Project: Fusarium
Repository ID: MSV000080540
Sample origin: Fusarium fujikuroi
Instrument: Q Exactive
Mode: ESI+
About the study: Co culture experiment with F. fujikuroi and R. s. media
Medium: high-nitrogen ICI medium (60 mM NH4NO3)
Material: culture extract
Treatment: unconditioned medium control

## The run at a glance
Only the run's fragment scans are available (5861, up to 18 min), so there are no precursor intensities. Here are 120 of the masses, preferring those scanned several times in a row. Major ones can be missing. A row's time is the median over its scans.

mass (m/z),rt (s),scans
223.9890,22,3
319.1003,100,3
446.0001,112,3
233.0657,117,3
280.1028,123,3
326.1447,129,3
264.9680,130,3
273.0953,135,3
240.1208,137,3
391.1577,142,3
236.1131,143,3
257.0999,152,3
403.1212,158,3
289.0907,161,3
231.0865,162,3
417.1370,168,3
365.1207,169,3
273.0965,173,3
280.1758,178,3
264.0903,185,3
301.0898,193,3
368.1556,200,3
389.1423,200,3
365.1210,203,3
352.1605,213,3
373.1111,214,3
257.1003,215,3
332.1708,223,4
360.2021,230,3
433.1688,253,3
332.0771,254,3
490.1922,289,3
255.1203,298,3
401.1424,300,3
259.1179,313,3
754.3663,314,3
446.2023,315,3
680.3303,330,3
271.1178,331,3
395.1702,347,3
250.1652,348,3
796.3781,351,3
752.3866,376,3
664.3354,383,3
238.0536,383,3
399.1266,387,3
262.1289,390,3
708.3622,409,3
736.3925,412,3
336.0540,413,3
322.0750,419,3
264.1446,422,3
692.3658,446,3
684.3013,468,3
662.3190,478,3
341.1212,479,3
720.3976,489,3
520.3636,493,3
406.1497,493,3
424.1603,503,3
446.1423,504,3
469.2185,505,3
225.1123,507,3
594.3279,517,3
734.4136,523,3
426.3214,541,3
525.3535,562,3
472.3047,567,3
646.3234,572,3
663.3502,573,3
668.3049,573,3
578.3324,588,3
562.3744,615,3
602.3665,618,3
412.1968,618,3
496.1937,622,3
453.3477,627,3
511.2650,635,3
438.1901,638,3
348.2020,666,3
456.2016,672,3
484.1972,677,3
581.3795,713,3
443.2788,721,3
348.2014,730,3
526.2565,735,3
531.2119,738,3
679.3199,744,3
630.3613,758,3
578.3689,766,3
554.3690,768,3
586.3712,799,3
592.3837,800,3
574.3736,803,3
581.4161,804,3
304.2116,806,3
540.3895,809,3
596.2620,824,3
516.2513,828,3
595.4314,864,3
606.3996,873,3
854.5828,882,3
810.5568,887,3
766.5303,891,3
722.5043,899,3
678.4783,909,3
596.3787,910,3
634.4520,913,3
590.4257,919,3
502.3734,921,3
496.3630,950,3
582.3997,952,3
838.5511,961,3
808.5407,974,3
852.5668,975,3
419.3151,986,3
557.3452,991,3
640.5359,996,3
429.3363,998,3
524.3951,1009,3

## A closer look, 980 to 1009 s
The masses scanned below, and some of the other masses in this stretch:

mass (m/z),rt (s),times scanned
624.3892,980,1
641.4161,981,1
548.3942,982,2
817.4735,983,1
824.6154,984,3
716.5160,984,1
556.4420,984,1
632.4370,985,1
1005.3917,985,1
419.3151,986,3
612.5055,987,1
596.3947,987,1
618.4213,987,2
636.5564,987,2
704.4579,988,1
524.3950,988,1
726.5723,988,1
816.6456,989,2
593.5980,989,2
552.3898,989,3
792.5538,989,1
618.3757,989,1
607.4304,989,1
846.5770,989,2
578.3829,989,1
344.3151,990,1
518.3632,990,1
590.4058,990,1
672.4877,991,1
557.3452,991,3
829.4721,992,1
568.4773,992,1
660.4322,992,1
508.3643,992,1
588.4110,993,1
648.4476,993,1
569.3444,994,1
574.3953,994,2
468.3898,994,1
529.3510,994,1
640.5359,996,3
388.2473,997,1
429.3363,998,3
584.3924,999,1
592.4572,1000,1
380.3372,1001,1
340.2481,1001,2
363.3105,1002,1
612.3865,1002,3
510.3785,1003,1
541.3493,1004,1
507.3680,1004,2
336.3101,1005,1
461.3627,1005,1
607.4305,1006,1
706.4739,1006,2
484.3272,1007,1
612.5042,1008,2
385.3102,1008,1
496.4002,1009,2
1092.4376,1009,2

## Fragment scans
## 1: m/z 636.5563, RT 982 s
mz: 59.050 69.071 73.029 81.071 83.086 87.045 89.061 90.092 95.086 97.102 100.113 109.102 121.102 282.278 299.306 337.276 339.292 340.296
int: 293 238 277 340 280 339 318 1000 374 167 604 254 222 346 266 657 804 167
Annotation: Ion formula C39H74NO5+; adduct and structure open. Estimated probability 0.97. Class: Glycerolipids.
Annotated peaks: 69.071 = C5H9+; 73.029 = C3H5O2+; 81.071 = C6H9+; 83.086 = C6H11+; 87.045 = C4H7O2+; 95.086 = C7H11+; 97.102 = C7H13+; 109.102 = C8H13+; 121.102 = C9H13+; 337.276 = C21H37O3+; 339.292 = C21H39O3+

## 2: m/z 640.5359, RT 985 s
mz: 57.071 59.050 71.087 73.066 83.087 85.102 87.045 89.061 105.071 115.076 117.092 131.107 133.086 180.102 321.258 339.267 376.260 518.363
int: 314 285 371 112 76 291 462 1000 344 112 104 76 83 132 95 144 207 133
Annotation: C34H74NO9+; most likely C34H70O9 as [M+NH4]+. No structure assigned. Estimated probability 0.93. Class: Organooxygen compounds.
Possible structures for C34H70O9 [M+NH4]+ (probability): CCCCCCCCCCCCCCCCCCOCCOCCOCCOCCOCCOCCOCCOCCO: 0.07; CCCCCCCCCCCCCOCC(C)OCC(C)OCC(C)OCC(C)OCC(C)OCCOCCOCCO: 0.05; CCCCCCCCCCCCCCOCC(C)OCC(C)OCC(C)OCC(C)OCCOCCOCCOCCO: 0.04; CCCCCCCCCCCCOCC(C)OCC(C)OCC(C)OCC(C)OCC(C)OCC(C)OCCOCCO: 0.04; something else: 0.80
Annotated peaks: 71.087 = C5H11+; 73.066 = C4H9O+; 83.087 = C6H11+; 85.102 = C6H13+; 87.045 = C4H7O2+; 105.071 = C8H9+; 115.076 = C6H11O2+; 117.092 = C6H13O2+; 131.107 = C7H15O2+; 180.102 = C10H14NO2+; 321.258 = C24H33+

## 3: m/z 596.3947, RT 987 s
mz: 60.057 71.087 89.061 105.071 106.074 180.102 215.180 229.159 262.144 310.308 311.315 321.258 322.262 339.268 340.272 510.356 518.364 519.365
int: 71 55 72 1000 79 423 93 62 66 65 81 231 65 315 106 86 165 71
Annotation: C36H54NO6+; most likely C36H53NO6 as [M+H]+. No structure assigned. Estimated probability 0.89. Class: Steroids and steroid derivatives.
Annotated peaks: 71.087 = C5H11+; 105.071 = C8H9+; 180.102 = C10H14NO2+; 215.180 = C16H23+; 229.159 = C16H21O+; 262.144 = C15H20NO3+; 321.258 = C24H33+; 339.268 = C24H35O+; 518.364 = C34H48NO3+ (C2H6O3 lost)

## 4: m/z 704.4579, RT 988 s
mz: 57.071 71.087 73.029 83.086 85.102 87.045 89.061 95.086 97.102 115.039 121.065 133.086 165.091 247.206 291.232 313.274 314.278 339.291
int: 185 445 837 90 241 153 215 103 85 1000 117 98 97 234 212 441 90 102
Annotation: C36H66NO12+; most likely C36H62O12 as [M+NH4]+. No structure assigned. Estimated probability 0.90.
Annotated peaks: 71.087 = C5H11+; 73.029 = C3H5O2+; 83.086 = C6H11+; 85.102 = C6H13+; 87.045 = C4H7O2+; 89.061 = C4H9O2+; 95.086 = C7H11+; 97.102 = C7H13+; 115.039 = C5H7O3+; 121.065 = C8H9O+; 133.086 = C6H13O3+; 165.091 = C10H13O2+; 247.206 = C17H27O+; 291.232 = C19H31O2+; 313.274 = C19H37O3+; 339.291 = C21H39O3+

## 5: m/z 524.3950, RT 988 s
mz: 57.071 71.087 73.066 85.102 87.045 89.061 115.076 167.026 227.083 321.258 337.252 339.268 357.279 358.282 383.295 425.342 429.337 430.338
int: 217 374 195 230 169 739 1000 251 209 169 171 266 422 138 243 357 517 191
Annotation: C30H54NO6+; most likely C30H50O6 as [M+NH4]+. No structure assigned. Estimated probability 0.90.
Annotated peaks: 71.087 = C5H11+; 73.066 = C4H9O+; 85.102 = C6H13+; 87.045 = C4H7O2+; 115.076 = C6H11O2+; 425.342 = C29H45O2+; 429.337 = C28H45O3+

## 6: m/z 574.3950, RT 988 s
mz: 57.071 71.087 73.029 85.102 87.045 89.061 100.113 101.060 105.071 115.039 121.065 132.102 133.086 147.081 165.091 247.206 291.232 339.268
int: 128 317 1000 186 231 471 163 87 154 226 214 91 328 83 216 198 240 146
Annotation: [M+NH4]+ of C30H52O9; a weak lead is CCCCCCCCCc1ccc(OCCOCCOCCOCCOCCOCCOCCC(=O)O)cc1 or something close to it. Estimated probability 0.51.
Possible structures for C30H52O9 [M+NH4]+ (probability): CCCCCCCCCc1ccc(OCCOCCOCCOCCOCCOCCOCCC(=O)O)cc1: 0.21; CCCCCCCCCc1ccc(OCCOCCOCCOCCOCCOCCOCCOC=O)cc1 (in silico): 0.05; something else: 0.74
Annotated peaks: 57.071 = C4H9+; 71.087 = C5H11+; 73.029 = C3H5O2+; 85.102 = C6H13+; 87.045 = C4H7O2+; 89.061 = C4H9O2+; 101.060 = C5H9O2+; 105.071 = C8H9+; 115.039 = C5H7O3+; 121.065 = C8H9O+; 133.086 = C6H13O3+; 147.081 = C10H11O+; 165.091 = C10H13O2+; 247.206 = C17H27O+; 291.232 = C19H31O2+

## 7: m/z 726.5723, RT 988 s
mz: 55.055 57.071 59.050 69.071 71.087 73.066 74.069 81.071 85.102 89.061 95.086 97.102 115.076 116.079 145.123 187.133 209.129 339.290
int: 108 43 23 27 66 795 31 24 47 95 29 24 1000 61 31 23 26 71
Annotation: C38H80NO11+; most likely C38H76O11 as [M+NH4]+. No structure assigned. Estimated probability 0.77.
Annotated peaks: 71.087 = C5H11+; 73.066 = C4H9O+; 85.102 = C6H13+; 115.076 = C6H11O2+; 339.290 = C21H39O3+

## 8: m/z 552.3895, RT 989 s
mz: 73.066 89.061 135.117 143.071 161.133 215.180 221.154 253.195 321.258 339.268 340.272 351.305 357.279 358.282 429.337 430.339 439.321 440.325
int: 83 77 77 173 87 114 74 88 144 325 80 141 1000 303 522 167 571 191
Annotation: C31H54NO7+; most likely C31H50O7 as [M+NH4]+. No structure assigned. Estimated probability 0.70.
Possible structures for C31H50O7 [M+NH4]+ (probability): CC(CCC(=O)O)C1CCC2C3C(O)CC4CC(OC(=O)CCCCCC(=O)O)CCC4(C)C3CCC12C (in silico): 0.09; CC(=O)OCCCC(C=O)OC(=O)CCC(C)C1CCC2C3CCC4CC(O)CCC4(C)C3CC(O)C12C: 0.04; something else: 0.87
Annotated peaks: 73.066 = C4H9O+; 135.117 = C10H15+; 161.133 = C12H17+; 215.180 = C16H23+; 221.154 = C14H21O2+; 253.195 = C19H25+; 357.279 = C24H37O2+; 429.337 = C28H45O3+; 439.321 = C29H43O3+

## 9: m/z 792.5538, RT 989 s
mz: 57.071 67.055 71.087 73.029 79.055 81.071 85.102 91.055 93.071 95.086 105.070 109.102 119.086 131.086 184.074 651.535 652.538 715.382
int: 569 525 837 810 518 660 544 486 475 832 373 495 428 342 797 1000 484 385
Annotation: Ion formula C45H79NO8P+; adduct and structure open. Estimated probability 0.99. Class: Glycerophospholipids.
Annotated peaks: 67.055 = C5H7+; 71.087 = C5H11+; 73.029 = C3H5O2+; 79.055 = C6H7+; 81.071 = C6H9+; 85.102 = C6H13+; 91.055 = C7H7+; 93.071 = C7H9+; 95.086 = C7H11+; 105.070 = C8H9+; 109.102 = C8H13+; 119.086 = C9H11+; 131.086 = C10H11+; 184.074 = C5H15NO4P+

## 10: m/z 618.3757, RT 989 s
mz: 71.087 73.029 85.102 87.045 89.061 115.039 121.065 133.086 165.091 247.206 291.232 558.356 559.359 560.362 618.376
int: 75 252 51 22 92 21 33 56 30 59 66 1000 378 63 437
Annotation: Appears at about the same time as scan 3, and the two masses fit one molecule, C36H53NO6, as [M+H]+ there and [M+Na]+ here. So this ion is probably C36H53NNaO6+.
Annotated peaks: 71.087 = C5H11+; 73.029 = C3H5O2+; 85.102 = C6H13+; 247.206 = C17H27O+; 291.232 = C19H31O2+; 558.356 = C34H49NNaO4+ (C2H4O2 lost); 618.376 = C36H53NNaO6+ precursor

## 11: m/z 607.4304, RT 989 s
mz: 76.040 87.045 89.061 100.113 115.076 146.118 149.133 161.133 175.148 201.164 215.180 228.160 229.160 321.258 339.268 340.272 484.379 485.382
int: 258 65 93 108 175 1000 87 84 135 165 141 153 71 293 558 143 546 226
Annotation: C34H59N2O7+; most likely C34H55NO7 as [M+NH4]+. No structure assigned. Estimated probability 0.81.
Annotated peaks: 76.040 = C2H6NO2+; 87.045 = C4H7O2+; 100.113 = C6H14N+; 115.076 = C6H11O2+; 146.118 = C7H16NO2+; 149.133 = C11H17+; 161.133 = C12H17+; 175.148 = C13H19+; 201.164 = C15H21+; 215.180 = C16H23+; 228.160 = C12H22NO3+; 229.160 = C16H21O+; 321.258 = C24H33+; 339.268 = C24H35O+; 484.379 = C31H50NO3+

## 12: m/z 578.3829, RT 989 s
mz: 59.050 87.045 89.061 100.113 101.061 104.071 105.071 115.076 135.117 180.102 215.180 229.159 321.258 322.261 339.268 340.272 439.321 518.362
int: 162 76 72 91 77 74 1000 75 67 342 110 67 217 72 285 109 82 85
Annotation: Comes out with scan 3, and together they fit one molecule, C36H53NO6, as [M+H]+ there and [M+H-H2O]+ here. So this ion is probably C36H52NO5+.
Annotated peaks: 87.045 = C4H7O2+; 100.113 = C6H14N+; 101.061 = C5H9O2+; 104.071 = C4H10NO2+; 105.071 = C8H9+; 115.076 = C6H11O2+; 135.117 = C10H15+; 180.102 = C10H14NO2+; 215.180 = C16H23+; 229.159 = C16H21O+; 321.258 = C24H33+; 339.268 = C24H35O+; 439.321 = C29H43O3+; 518.362 = C34H48NO3+ (C2H4O2 lost)

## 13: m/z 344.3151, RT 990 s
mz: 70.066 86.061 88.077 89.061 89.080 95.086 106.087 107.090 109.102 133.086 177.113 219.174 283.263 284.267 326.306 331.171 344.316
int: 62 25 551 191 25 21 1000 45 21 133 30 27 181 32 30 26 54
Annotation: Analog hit: Lauryl diethanolamide | CCCCCCCCCCCC(=O)N(CCO)CCO | [M+H]+ | delta +56.0626 | +C4H8. (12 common, 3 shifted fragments) Ion C20H42NO3+, neutral C20H41NO3. Probably C4H8 more (longer chain); the site is not known. The link is tentative.
Annotated peaks: 70.066 = C4H8N+; 88.077 = C4H10NO+; 95.086 = C7H11+; 106.087 = C4H12NO2+; 109.102 = C8H13+; 283.263 = C18H35O2+ (C2H7NO lost); 326.306 = C20H40NO2+ (H2O lost); 344.316 = C20H42NO3+ precursor

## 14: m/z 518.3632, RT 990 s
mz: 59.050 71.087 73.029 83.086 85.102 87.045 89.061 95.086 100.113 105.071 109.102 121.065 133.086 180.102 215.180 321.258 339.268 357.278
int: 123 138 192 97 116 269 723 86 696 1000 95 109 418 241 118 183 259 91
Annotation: Small ions: 133.086 C6H13O3+, 121.065 C8H9O+, 109.102 C8H13+, 105.071 C8H9+, 100.113 C6H14N+, 95.086 C7H11+, 89.061 C4H9O2+, 87.045 C4H7O2+, 85.102 C6H13+, 83.086 C6H11+. Often a marker: 133.086 (polyethylene glycol unit), 89.061 (polyethylene glycol unit); isomers are possible. No confident formula. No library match.

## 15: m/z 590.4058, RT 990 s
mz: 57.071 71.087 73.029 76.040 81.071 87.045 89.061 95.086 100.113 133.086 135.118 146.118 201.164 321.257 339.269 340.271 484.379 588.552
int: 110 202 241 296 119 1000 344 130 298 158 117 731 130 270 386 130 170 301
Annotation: Comes out with scan 11, and together they fit one molecule, C34H55NO7, as [M+NH4]+ there and [M+H]+ here. So this ion is probably C34H56NO7+.
Annotated peaks: 71.087 = C5H11+; 73.029 = C3H5O2+; 76.040 = C2H6NO2+; 81.071 = C6H9+; 87.045 = C4H7O2+; 95.086 = C7H11+; 100.113 = C6H14N+; 135.118 = C10H15+; 146.118 = C7H16NO2+; 201.164 = C15H21+; 321.257 = C24H33+; 339.269 = C24H35O+; 484.379 = C31H50NO3+

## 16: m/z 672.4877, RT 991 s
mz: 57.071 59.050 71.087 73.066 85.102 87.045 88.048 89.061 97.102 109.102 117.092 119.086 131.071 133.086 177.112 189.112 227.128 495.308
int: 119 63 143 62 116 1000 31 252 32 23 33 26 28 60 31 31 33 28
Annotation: Small ions: 133.086 C6H13O3+, 89.061 C4H9O2+, 87.045 C4H7O2+, 85.102 C6H13+. Often a marker: 89.061 (polyethylene glycol unit); isomers are possible. Candidate ion formulas, none certain: C33H70NO12+ 0.18. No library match.

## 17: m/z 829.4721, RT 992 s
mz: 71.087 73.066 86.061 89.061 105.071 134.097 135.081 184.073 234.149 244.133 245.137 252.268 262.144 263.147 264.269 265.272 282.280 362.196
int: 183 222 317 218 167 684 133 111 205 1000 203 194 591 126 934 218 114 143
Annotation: Small ions: 135.081 C9H11O+, 134.097 C9H12N+, 105.071 C8H9+, 89.061 C4H9O2+, 86.061 C4H8NO+. Often a marker: 89.061 (polyethylene glycol unit); isomers are possible. No confident formula. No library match.

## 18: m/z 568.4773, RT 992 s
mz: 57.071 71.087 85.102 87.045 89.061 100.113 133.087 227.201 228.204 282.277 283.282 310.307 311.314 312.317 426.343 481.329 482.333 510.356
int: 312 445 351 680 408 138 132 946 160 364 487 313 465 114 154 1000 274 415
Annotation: C30H66NO8+; most likely C30H62O8 as [M+NH4]+. No structure assigned.

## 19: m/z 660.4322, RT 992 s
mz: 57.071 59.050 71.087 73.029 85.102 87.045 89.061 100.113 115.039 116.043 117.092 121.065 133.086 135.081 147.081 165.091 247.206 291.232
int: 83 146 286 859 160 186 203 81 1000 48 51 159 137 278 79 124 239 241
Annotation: C34H62NO11+; most likely C34H58O11 as [M+NH4]+. No structure assigned. Estimated probability 0.91.
Annotated peaks: 57.071 = C4H9+; 59.050 = C3H7O+; 71.087 = C5H11+; 73.029 = C3H5O2+; 85.102 = C6H13+; 87.045 = C4H7O2+; 89.061 = C4H9O2+; 115.039 = C5H7O3+; 117.092 = C6H13O2+; 121.065 = C8H9O+; 133.086 = C6H13O3+; 135.081 = C9H11O+; 147.081 = C10H11O+; 165.091 = C10H13O2+; 247.206 = C17H27O+; 291.232 = C19H31O2+

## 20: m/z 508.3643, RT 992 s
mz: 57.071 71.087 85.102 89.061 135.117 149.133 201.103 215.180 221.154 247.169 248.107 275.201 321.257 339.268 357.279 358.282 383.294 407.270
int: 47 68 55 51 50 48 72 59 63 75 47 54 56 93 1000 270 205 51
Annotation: Ion formula probably C29H50NO6+. Estimated probability 0.59.
Annotated peaks: 57.071 = C4H9+; 71.087 = C5H11+; 85.102 = C6H13+; 135.117 = C10H15+; 149.133 = C11H17+; 215.180 = C16H23+; 221.154 = C14H21O2+; 247.169 = C16H23O2+; 248.107 = C17H14NO+; 275.201 = C18H27O2+; 357.279 = C24H37O2+; 383.294 = C26H39O2+

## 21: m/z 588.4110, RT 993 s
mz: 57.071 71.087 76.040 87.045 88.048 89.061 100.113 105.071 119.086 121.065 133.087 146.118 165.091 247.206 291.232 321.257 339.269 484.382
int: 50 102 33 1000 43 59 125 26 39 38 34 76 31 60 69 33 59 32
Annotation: Tentatively CCCCCCCCCc1ccc(OCCOCCOCCOCCOCCOCCOCCOC(C)=O)cc1 (C31H54O9, [M+NH4]+). Estimated probability 0.66.
Possible structures for C31H54O9 [M+NH4]+ (probability): CCCCCCCCCc1ccc(OCCOCCOCCOCCOCCOCCOCCOC(C)=O)cc1: 0.66; something else: 0.34
Annotated peaks: 71.087 = C5H11+; 87.045 = C4H7O2+; 247.206 = C17H27O+; 291.232 = C19H31O2+

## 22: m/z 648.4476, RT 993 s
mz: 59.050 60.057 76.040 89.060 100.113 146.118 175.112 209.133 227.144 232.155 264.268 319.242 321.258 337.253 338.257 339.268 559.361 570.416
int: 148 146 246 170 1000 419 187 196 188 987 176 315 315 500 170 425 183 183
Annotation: Ion formula probably C37H62NO8+. Estimated probability 0.83.
Annotated peaks: 59.050 = C3H7O+; 76.040 = C2H6NO2+; 100.113 = C6H14N+; 146.118 = C7H16NO2+; 175.112 = C12H15O+; 209.133 = C16H17+; 227.144 = C16H19O+; 232.155 = C11H22NO4+; 319.242 = C24H31+; 321.258 = C24H33+; 337.253 = C24H33O+; 339.268 = C24H35O+; 570.416 = C35H56NO5+ (C2H6O3 lost)

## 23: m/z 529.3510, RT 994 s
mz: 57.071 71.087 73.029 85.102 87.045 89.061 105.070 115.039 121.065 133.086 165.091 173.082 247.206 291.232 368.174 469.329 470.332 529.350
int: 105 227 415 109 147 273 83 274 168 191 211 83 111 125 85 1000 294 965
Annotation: C30H50NaO6+; most likely C30H50O6 as [M+Na]+. No structure assigned. Estimated probability 0.95.
Annotated peaks: 71.087 = C5H11+; 73.029 = C3H5O2+; 85.102 = C6H13+; 87.045 = C4H7O2+; 105.070 = C8H9+; 115.039 = C5H7O3+; 121.065 = C8H9O+; 165.091 = C10H13O2+; 173.082 = C8H13O4+; 247.206 = C17H27O+; 291.232 = C19H31O2+; 469.329 = C28H46NaO4+ (C2H4O2 lost); 529.350 = C30H50NaO6+ precursor

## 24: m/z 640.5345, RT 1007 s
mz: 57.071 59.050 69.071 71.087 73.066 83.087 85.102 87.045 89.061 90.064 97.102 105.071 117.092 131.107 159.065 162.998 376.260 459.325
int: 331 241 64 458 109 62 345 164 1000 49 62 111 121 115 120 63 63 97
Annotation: C34H74NO9+; most likely C34H70O9 as [M+NH4]+. No structure assigned. Estimated probability 0.94. Class: Organooxygen compounds.
Possible structures for C34H70O9 [M+NH4]+ (probability): CCCCCCCCCCCCCCCCCCOCCOCCOCCOCCOCCOCCOCCOCCO: 0.07; CCCCCCCCCCCCCOCC(C)OCC(C)OCC(C)OCC(C)OCC(C)OCCOCCOCCO: 0.05; CCCCCCCCCCCCCCOCC(C)OCC(C)OCC(C)OCC(C)OCCOCCOCCOCCO: 0.04; CCCCCCCCCCCCOCC(C)OCC(C)OCC(C)OCC(C)OCC(C)OCC(C)OCCOCCO: 0.04; something else: 0.80
Annotated peaks: 59.050 = C3H7O+; 69.071 = C5H9+; 71.087 = C5H11+; 73.066 = C4H9O+; 83.087 = C6H11+; 85.102 = C6H13+; 87.045 = C4H7O2+; 97.102 = C7H13+; 105.071 = C8H9+; 117.092 = C6H13O2+; 131.107 = C7H15O2+; 159.065 = C7H11O4+

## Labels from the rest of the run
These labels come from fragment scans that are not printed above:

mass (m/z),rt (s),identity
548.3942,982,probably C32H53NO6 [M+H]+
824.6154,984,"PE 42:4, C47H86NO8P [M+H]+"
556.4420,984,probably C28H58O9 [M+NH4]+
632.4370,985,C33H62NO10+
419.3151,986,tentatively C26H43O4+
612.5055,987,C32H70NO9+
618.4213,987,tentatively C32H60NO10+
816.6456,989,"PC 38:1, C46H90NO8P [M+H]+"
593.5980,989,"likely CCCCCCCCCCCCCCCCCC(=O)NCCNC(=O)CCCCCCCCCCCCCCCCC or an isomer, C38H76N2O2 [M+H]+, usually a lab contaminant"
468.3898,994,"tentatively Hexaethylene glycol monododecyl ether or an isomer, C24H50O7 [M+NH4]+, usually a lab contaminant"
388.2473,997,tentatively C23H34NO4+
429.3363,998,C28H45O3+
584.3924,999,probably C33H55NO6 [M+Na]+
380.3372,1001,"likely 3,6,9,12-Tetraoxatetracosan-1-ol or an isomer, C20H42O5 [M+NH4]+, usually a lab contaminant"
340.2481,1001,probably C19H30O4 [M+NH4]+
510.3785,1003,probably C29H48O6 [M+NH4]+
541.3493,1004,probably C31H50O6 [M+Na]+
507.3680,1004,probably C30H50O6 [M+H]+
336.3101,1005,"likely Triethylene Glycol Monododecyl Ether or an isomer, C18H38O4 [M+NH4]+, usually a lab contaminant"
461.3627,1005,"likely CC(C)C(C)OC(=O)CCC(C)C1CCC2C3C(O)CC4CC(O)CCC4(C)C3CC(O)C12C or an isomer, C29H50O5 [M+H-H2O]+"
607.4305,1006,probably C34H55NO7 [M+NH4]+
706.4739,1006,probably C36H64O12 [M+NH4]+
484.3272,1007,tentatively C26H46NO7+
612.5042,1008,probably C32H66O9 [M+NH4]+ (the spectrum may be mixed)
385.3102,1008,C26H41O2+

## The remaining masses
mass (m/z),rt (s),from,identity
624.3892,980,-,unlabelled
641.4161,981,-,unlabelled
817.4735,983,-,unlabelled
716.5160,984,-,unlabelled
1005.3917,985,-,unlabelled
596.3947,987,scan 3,probably C36H53NO6 [M+H]+
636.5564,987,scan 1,C39H74NO5+
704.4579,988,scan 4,probably C36H62O12 [M+NH4]+
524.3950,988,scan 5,probably C30H50O6 [M+NH4]+
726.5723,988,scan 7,probably C38H76O11 [M+NH4]+
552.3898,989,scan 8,probably C31H50O7 [M+NH4]+
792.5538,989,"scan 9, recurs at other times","C45H79NO8P+ (perhaps background, or a peak's tail)"
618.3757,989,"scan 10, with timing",probably [M+Na]+ of the molecule that gives 596.3947 (C36H53NO6)
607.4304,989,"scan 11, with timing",probably [M+NH4]+ of the molecule that gives 590.4058 (C34H55NO7)
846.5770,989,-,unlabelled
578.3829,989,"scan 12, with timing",probably [M+H-H2O]+ of the molecule that gives 596.3947 (C36H53NO6)
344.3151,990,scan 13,probably C20H41NO3 [M+H]+
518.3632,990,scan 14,unlabelled
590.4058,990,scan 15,probably C34H55NO7 [M+H]+
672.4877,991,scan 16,unlabelled
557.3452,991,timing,probably [M+Na]+ of the molecule that gives 552.3898 (C31H50O7)
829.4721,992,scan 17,unlabelled
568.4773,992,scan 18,probably C30H62O8 [M+NH4]+
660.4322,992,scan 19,probably C34H58O11 [M+NH4]+
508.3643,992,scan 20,tentatively C29H50NO6+
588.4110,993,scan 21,"tentatively CCCCCCCCCc1ccc(OCCOCCOCCOCCOCCOCCOCCOC(C)=O)cc1, C31H54O9 [M+NH4]+, usually a lab contaminant"
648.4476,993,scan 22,tentatively C37H62NO8+
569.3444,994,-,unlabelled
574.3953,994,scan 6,"tentatively CCCCCCCCCc1ccc(OCCOCCOCCOCCOCCOCCOCCC(=O)O)cc1 or an isomer, C30H52O9 [M+NH4]+, usually a lab contaminant"
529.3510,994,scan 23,probably C30H50O6 [M+Na]+
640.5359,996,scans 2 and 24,probably C34H70O9 [M+NH4]+
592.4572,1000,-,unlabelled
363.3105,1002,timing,"probably [M+H]+ of the molecule that gives 380.3372 (likely 3,6,9,12-Tetraoxatetracosan-1-ol or an isomer), usually a lab contaminant"
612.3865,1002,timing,probably [M+Na]+ of the molecule that gives 607.4305 (C34H55NO7)
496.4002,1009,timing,probably [M+NH4]+ of the molecule that gives 461.3627 (C29H50O5)
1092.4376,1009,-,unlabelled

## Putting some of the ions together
- At 987 s, 3 masses probably come from one molecule, C36H53NO6: 596.3947 [M+H]+, 618.3757 [M+Na]+ and 578.3829 [M+H-H2O]+.
- At 989 s, 2 masses probably come from one molecule, C31H50O7: 552.3898 [M+NH4]+ and 557.3452 [M+Na]+.
- At 990 s, 2 masses probably come from one molecule, C34H55NO7: 590.4058 [M+H]+ and 607.4304 [M+NH4]+.
- At 1001 s, 2 masses probably come from one molecule, likely 3,6,9,12-Tetraoxatetracosan-1-ol or an isomer (C20H42O5), usually a lab contaminant: 380.3372 [M+NH4]+ and 363.3105 [M+H]+.
- At 1005 s, 2 masses probably come from one molecule, likely CC(C)C(C)OC(=O)CCC(C)C1CCC2C3C(O)CC4CC(O)CCC4(C)C3CC(O)C12C or an isomer (C29H50O5): 461.3627 [M+H-H2O]+ and 496.4002 [M+NH4]+.
- At 1006 s, 2 masses probably come from one molecule, C34H55NO7: 607.4305 [M+NH4]+ and 612.3865 [M+Na]+.